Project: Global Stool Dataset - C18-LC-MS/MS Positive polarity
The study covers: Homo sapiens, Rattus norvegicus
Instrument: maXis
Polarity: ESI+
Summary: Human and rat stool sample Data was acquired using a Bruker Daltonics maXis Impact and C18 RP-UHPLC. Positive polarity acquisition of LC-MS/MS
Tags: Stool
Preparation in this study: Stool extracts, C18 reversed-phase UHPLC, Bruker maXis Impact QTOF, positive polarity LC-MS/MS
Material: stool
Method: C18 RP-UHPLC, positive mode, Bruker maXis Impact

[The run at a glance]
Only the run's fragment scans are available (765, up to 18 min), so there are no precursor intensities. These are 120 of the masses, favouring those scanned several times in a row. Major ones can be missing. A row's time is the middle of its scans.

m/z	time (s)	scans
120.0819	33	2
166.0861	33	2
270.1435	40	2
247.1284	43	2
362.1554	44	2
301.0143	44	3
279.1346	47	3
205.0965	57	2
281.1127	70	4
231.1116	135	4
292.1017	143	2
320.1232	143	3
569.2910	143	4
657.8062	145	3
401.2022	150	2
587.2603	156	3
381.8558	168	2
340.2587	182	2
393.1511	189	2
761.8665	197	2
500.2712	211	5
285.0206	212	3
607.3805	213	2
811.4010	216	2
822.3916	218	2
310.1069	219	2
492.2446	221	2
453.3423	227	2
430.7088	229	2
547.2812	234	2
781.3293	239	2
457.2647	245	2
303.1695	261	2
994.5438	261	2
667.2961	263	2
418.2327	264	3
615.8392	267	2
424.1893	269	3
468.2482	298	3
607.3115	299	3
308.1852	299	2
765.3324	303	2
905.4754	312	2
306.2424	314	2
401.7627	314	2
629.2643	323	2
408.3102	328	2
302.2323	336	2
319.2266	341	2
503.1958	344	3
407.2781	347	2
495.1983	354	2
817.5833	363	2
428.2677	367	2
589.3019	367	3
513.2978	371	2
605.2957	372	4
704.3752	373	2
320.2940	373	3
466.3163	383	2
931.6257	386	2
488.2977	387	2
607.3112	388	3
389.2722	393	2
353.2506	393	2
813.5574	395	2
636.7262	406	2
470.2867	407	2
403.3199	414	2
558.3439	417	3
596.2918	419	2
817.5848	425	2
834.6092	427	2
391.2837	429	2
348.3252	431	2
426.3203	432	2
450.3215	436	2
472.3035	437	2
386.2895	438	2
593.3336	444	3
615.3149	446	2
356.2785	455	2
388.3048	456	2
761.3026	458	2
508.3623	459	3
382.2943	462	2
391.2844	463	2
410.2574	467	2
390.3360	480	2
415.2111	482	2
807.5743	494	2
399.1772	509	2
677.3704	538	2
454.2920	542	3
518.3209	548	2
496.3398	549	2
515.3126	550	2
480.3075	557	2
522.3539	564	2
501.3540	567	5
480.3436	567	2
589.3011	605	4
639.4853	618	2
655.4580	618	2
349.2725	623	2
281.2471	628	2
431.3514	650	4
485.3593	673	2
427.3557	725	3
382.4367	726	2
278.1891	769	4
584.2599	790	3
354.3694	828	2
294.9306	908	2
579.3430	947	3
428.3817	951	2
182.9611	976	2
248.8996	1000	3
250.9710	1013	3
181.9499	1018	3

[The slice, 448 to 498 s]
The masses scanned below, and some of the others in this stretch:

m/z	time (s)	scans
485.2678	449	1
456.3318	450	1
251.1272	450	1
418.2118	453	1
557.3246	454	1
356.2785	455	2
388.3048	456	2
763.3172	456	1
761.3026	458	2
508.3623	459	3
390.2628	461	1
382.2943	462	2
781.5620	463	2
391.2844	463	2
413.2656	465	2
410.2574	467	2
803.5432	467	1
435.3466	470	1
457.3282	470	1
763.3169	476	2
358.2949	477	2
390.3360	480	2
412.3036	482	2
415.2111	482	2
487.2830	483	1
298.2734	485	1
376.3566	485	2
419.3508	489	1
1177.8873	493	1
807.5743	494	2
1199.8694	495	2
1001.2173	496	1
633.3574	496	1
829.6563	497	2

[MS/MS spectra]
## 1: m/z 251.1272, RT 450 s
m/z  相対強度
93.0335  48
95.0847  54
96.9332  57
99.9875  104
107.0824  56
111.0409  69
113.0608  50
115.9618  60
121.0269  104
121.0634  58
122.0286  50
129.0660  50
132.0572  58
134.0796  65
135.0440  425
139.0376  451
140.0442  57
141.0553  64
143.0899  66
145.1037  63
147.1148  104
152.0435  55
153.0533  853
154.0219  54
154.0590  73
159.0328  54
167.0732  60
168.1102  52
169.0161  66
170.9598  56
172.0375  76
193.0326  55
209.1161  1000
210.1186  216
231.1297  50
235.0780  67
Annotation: Losses from the precursor: C2H2O to 209.1161. Small ions: 95.0847 C7H11+.

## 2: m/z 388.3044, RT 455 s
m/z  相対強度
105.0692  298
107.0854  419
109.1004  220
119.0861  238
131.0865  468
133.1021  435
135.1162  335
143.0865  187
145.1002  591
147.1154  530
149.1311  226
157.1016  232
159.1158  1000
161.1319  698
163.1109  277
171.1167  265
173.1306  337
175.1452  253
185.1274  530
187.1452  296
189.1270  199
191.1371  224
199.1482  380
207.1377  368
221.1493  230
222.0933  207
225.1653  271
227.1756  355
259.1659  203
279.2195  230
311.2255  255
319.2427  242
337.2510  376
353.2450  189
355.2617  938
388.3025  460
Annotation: Small ions: 171.1167 C13H15+, 163.1109 C11H15O+, 161.1319 C12H17+, 159.1158 C12H15+, 149.1311 C11H17+, 145.1002 C11H13+, 135.1162 C10H15+, 109.1004 C8H13+, 107.0854 C8H11+, 105.0692 C8H9+.

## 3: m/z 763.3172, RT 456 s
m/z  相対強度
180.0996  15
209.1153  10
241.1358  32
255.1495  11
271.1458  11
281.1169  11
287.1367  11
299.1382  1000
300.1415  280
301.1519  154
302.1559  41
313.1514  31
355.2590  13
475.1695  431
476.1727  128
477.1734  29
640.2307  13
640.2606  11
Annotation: Tentative composition C39H47N4O12+. (p = 0.61).
Peak formulas, by exact mass:
299.1382: C17H19N2O3+
301.1519: C14H23NO6+•
475.1695: C23H27N2O9+

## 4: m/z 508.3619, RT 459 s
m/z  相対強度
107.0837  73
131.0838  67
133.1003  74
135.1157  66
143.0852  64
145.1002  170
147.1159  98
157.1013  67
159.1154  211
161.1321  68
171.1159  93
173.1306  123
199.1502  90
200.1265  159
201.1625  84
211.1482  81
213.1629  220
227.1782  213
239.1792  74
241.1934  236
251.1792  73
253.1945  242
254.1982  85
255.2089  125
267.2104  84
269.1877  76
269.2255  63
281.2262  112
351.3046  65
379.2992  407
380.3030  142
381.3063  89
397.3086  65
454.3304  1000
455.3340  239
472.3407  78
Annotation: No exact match. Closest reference: Anhydroscymnol, CC(CCC1OCC1CO)C1CCC2C3C(O)CC4CC(O)CCC4(C)C3CC(O)C12C ([M+H]+ 451.3418), shifted by +57.0215 (+C2H3NO). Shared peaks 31, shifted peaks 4. Formula C29H49NO6, [M+H]+. Treat the relationship as a lead only.
Peak formulas, by exact mass:
133.1003: C10H13+
143.0852: C11H11+
145.1002: C11H13+
147.1159: C11H15+
157.1013: C12H13+
159.1154: C12H15+
161.1321: C12H17+
171.1159: C13H15+
201.1625: C15H21+
213.1629: C16H21+
227.1782: C17H23+
239.1792: C18H23+
251.1792: C19H23+
253.1945: C19H25+
255.2089: C19H27+
267.2104: C20H27+
379.2992: C27H39O+
397.3086: C27H41O2+
454.3304: C29H44NO3+ (loss of 3 H2O)
472.3407: C29H46NO4+ (loss of 2 H2O)

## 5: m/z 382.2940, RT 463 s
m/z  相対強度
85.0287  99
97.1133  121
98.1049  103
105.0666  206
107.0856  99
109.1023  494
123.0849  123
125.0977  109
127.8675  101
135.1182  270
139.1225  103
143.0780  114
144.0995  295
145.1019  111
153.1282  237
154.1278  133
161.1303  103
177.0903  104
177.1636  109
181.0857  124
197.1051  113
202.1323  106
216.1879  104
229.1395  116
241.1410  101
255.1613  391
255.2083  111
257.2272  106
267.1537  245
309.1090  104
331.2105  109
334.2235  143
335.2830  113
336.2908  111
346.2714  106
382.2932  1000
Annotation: Tentative composition C22H40NO4+. This scan alone may not settle the call.

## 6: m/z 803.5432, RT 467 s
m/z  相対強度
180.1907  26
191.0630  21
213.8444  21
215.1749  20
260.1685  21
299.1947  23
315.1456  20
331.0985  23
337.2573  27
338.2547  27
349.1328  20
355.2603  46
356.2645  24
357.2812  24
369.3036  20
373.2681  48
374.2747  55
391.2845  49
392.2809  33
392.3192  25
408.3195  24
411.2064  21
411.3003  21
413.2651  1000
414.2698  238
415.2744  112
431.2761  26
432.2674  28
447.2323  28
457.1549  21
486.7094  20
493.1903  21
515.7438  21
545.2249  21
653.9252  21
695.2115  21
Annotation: Composition C48H76NaO8+; not identified further. This scan alone may not settle the call. (p = 0.98).
Peak formulas, by exact mass:
373.2681: C22H38NaO3+

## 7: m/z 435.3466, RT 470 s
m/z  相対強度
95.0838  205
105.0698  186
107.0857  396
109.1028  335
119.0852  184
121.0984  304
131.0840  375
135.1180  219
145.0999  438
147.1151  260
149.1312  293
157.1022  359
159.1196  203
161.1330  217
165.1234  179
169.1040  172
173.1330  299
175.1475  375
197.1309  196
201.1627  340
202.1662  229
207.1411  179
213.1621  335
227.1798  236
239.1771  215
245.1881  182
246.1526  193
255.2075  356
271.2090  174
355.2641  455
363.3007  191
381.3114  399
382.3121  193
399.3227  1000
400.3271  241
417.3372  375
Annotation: Composition C27H47O4+; not identified further.

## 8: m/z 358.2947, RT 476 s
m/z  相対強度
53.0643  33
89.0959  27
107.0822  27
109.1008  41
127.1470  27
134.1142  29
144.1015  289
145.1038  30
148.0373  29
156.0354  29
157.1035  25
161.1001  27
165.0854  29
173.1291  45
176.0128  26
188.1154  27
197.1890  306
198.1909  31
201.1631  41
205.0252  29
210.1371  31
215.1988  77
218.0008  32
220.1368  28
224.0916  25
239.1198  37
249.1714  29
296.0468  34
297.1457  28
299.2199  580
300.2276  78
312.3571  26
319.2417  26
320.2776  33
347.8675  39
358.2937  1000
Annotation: Composition C20H40NO4+; not identified further. (p = 0.97). Likely class: Fatty Acyls.
Peak formulas, by exact mass:
89.0959: C5H13O+
109.1008: C8H13+
127.1470: C9H19+
144.1015: C7H14NO2+
197.1890: C13H25O+ (loss of C7H15NO3)
215.1988: C13H27O2+ (loss of C7H13NO2)
299.2199: C17H31O4+ (loss of C3H9N)
320.2776: C17H38NO4+ (loss of C3H2)
358.2937: C20H40NO4+ (precursor)

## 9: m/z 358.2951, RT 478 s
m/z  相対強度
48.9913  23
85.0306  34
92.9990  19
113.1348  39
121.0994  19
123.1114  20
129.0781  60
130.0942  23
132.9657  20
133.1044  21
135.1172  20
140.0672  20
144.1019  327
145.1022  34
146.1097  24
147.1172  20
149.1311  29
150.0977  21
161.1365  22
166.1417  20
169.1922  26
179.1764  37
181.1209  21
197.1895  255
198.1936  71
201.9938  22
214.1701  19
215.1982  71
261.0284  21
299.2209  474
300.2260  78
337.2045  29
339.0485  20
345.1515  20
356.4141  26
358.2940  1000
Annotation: Composition C20H40NO4+; not identified further. (p = 0.98).
Peak formulas, by exact mass:
144.1019: C7H14NO2+
149.1311: C11H17+
181.1209: C11H17O2+
197.1895: C13H25O+ (loss of C7H15NO3)
299.2209: C17H31O4+ (loss of C3H9N)
358.2940: C20H40NO4+ (precursor)

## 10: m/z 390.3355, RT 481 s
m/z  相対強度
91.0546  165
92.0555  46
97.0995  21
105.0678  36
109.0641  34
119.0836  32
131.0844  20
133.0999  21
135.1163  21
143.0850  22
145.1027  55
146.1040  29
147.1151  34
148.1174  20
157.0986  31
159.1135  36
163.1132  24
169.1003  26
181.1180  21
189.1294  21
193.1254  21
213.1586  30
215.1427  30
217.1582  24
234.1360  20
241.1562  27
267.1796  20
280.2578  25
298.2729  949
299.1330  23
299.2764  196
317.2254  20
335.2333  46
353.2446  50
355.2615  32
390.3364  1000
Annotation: C25H44NO2+; most likely C25H44NO2 as [M]+. No structure assigned. This scan alone may not settle the call. (p = 0.85).
Chance of each structure for C25H44NO2 [M]+:
C[N+](C)(CCCCCCCCCCCCCCCC(=O)O)Cc1ccccc1 (in silico), p=0.16
benzyl-bis(2-hydroxyethyl)-tetradec-13-enylazanium, C=CCCCCCCCCCCCC[N+](CCO)(CCO)Cc1ccccc1, p=0.07
not listed, p=0.77
Peak formulas, by exact mass:
91.0546: C7H7+
298.2729: C18H36NO2+ (loss of C7H8)
390.3364: C25H44NO2+ (precursor)

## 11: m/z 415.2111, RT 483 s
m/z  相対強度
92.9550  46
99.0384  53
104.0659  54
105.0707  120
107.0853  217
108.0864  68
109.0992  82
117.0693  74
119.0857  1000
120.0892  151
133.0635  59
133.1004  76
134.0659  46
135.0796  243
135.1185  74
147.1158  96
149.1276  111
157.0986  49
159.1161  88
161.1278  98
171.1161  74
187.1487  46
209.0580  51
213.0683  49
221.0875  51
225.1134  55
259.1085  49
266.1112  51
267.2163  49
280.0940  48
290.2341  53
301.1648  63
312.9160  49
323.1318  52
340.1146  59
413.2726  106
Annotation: Composition C24H31O6+; not identified further. (p = 0.98).
Chance of each structure for C24H32O7 [M+H-H2O]+:
COCC(Cc1ccc(OC)c(OC)c1)C(COC)Cc1cc(OC)c2c(c1)OCO2, p=0.15
not listed, p=0.85
Peak formulas, by exact mass:
107.0853: C8H11+
117.0693: C9H9+
119.0857: C9H11+
133.0635: C9H9O+
133.1004: C10H13+
135.0796: C9H11O+
147.1158: C11H15+
159.1161: C12H15+
171.1161: C13H15+
209.0580: C14H9O2+
213.0683: C17H9+

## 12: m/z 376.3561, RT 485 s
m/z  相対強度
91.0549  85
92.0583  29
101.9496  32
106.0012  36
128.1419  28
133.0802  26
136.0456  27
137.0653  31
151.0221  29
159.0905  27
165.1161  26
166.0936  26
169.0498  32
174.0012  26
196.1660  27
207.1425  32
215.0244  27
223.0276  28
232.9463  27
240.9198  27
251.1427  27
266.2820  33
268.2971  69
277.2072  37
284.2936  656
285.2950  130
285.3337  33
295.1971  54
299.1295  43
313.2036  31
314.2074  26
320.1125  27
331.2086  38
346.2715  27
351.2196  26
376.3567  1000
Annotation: Composition C25H46NO+; not identified further. This scan alone may not settle the call. (p = 0.91).
Peak formulas, by exact mass:
128.1419: C8H18N+
266.2820: C18H36N+ (loss of C7H10O)
284.2936: C18H38NO+ (loss of C7H8)
376.3567: C25H46NO+ (precursor)

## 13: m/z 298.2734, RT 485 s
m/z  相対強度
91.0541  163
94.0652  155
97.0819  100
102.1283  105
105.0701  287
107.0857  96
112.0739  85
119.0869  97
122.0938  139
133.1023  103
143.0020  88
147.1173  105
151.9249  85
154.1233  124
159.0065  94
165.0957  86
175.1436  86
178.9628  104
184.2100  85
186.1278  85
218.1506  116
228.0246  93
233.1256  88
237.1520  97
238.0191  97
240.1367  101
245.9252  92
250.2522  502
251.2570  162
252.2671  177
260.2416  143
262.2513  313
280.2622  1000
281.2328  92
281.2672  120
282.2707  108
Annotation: Composition C18H36NO2+; not identified further. (p = 0.99).
Peak formulas, by exact mass:
91.0541: C7H7+
94.0652: C6H8N+
105.0701: C8H9+
107.0857: C8H11+
250.2522: C17H32N+ (loss of CH4O2)
252.2671: C17H34N+ (loss of CH2O2)
262.2513: C18H32N+ (loss of 2 H2O)
280.2622: C18H34NO+ (loss of H2O)

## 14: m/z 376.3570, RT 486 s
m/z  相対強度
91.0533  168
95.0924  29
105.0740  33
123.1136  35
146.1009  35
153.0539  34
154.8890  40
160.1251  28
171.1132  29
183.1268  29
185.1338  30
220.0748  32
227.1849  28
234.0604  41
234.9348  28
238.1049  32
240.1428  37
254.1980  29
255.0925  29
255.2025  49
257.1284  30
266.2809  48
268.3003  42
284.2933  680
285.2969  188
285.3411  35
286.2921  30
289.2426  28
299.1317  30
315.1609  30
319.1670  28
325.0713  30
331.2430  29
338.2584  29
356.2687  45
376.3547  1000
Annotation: Composition C25H46NO+; not identified further. (p = 0.93). Likely class: Benzene and substituted derivatives.
Peak formulas, by exact mass:
91.0533: C7H7+
284.2933: C18H38NO+ (loss of C7H8)
376.3547: C25H46NO+ (precursor)

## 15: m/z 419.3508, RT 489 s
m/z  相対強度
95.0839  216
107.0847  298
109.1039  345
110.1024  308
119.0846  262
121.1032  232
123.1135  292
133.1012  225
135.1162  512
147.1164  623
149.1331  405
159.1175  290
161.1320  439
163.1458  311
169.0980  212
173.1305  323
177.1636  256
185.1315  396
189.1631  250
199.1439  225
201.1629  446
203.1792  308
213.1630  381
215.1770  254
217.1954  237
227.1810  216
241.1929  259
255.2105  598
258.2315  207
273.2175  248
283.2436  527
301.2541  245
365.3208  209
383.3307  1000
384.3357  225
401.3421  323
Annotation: Composition C27H47O3+; not identified further.

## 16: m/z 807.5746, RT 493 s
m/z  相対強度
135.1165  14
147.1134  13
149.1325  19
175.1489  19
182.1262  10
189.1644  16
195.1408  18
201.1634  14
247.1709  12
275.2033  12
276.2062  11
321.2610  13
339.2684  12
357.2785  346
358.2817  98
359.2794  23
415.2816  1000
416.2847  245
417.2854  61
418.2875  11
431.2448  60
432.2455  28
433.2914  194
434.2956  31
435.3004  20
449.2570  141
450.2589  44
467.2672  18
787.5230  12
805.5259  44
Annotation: Composition C48H80NaO8+; not identified further. (p = 1.00).
Peak formulas, by exact mass:
357.2785: C24H37O2+

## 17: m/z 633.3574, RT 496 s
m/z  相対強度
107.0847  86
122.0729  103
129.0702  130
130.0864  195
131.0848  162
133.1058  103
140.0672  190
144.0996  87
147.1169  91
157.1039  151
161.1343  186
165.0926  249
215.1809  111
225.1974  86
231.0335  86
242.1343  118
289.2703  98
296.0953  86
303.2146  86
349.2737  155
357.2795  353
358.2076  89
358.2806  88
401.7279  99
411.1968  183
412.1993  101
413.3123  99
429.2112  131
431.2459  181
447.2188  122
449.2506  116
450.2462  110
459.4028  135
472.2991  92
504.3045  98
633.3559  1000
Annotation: Small ions: 131.0848 C10H11+, 107.0847 C8H11+.

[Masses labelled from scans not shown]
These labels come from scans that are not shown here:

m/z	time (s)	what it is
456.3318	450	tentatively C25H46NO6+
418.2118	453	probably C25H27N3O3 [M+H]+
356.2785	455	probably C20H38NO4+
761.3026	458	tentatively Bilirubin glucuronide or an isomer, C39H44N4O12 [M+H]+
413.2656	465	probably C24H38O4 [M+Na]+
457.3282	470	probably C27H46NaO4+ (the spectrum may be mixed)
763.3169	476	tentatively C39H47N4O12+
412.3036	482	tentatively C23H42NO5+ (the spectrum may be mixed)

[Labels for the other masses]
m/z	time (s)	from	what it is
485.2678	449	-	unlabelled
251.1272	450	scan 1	unlabelled
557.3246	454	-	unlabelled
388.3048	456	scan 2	unlabelled
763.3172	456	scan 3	tentatively C39H47N4O12+
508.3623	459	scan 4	probably C29H49NO6 [M+H]+
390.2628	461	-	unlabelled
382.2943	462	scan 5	tentatively C22H40NO4+
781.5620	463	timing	probably [2M+H]+ of the molecule that gives 413.2656 (C24H38O4)
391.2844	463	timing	probably [M+H]+ of the molecule that gives 413.2656 (C24H38O4)
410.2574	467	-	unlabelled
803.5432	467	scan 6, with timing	probably [2M+Na]+ of the molecule that gives 413.2656 (C24H38O4)
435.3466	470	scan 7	probably C27H47O4+
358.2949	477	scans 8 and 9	C20H40NO4+
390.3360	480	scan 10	probably C25H44NO2 [M]+
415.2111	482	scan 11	C24H31O6+
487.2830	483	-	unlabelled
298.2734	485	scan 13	C18H36NO2+
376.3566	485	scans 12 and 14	probably C25H46NO+
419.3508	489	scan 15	probably C27H47O3+
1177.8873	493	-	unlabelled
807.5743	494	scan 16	C48H80NaO8+
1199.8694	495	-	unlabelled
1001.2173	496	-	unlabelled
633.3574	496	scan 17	unlabelled
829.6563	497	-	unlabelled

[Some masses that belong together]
- At 465 s, 4 masses probably come from one molecule, C24H38O4: 413.2656 [M+Na]+, 391.2844 [M+H]+, 781.5620 [2M+H]+ and 803.5432 [2M+Na]+.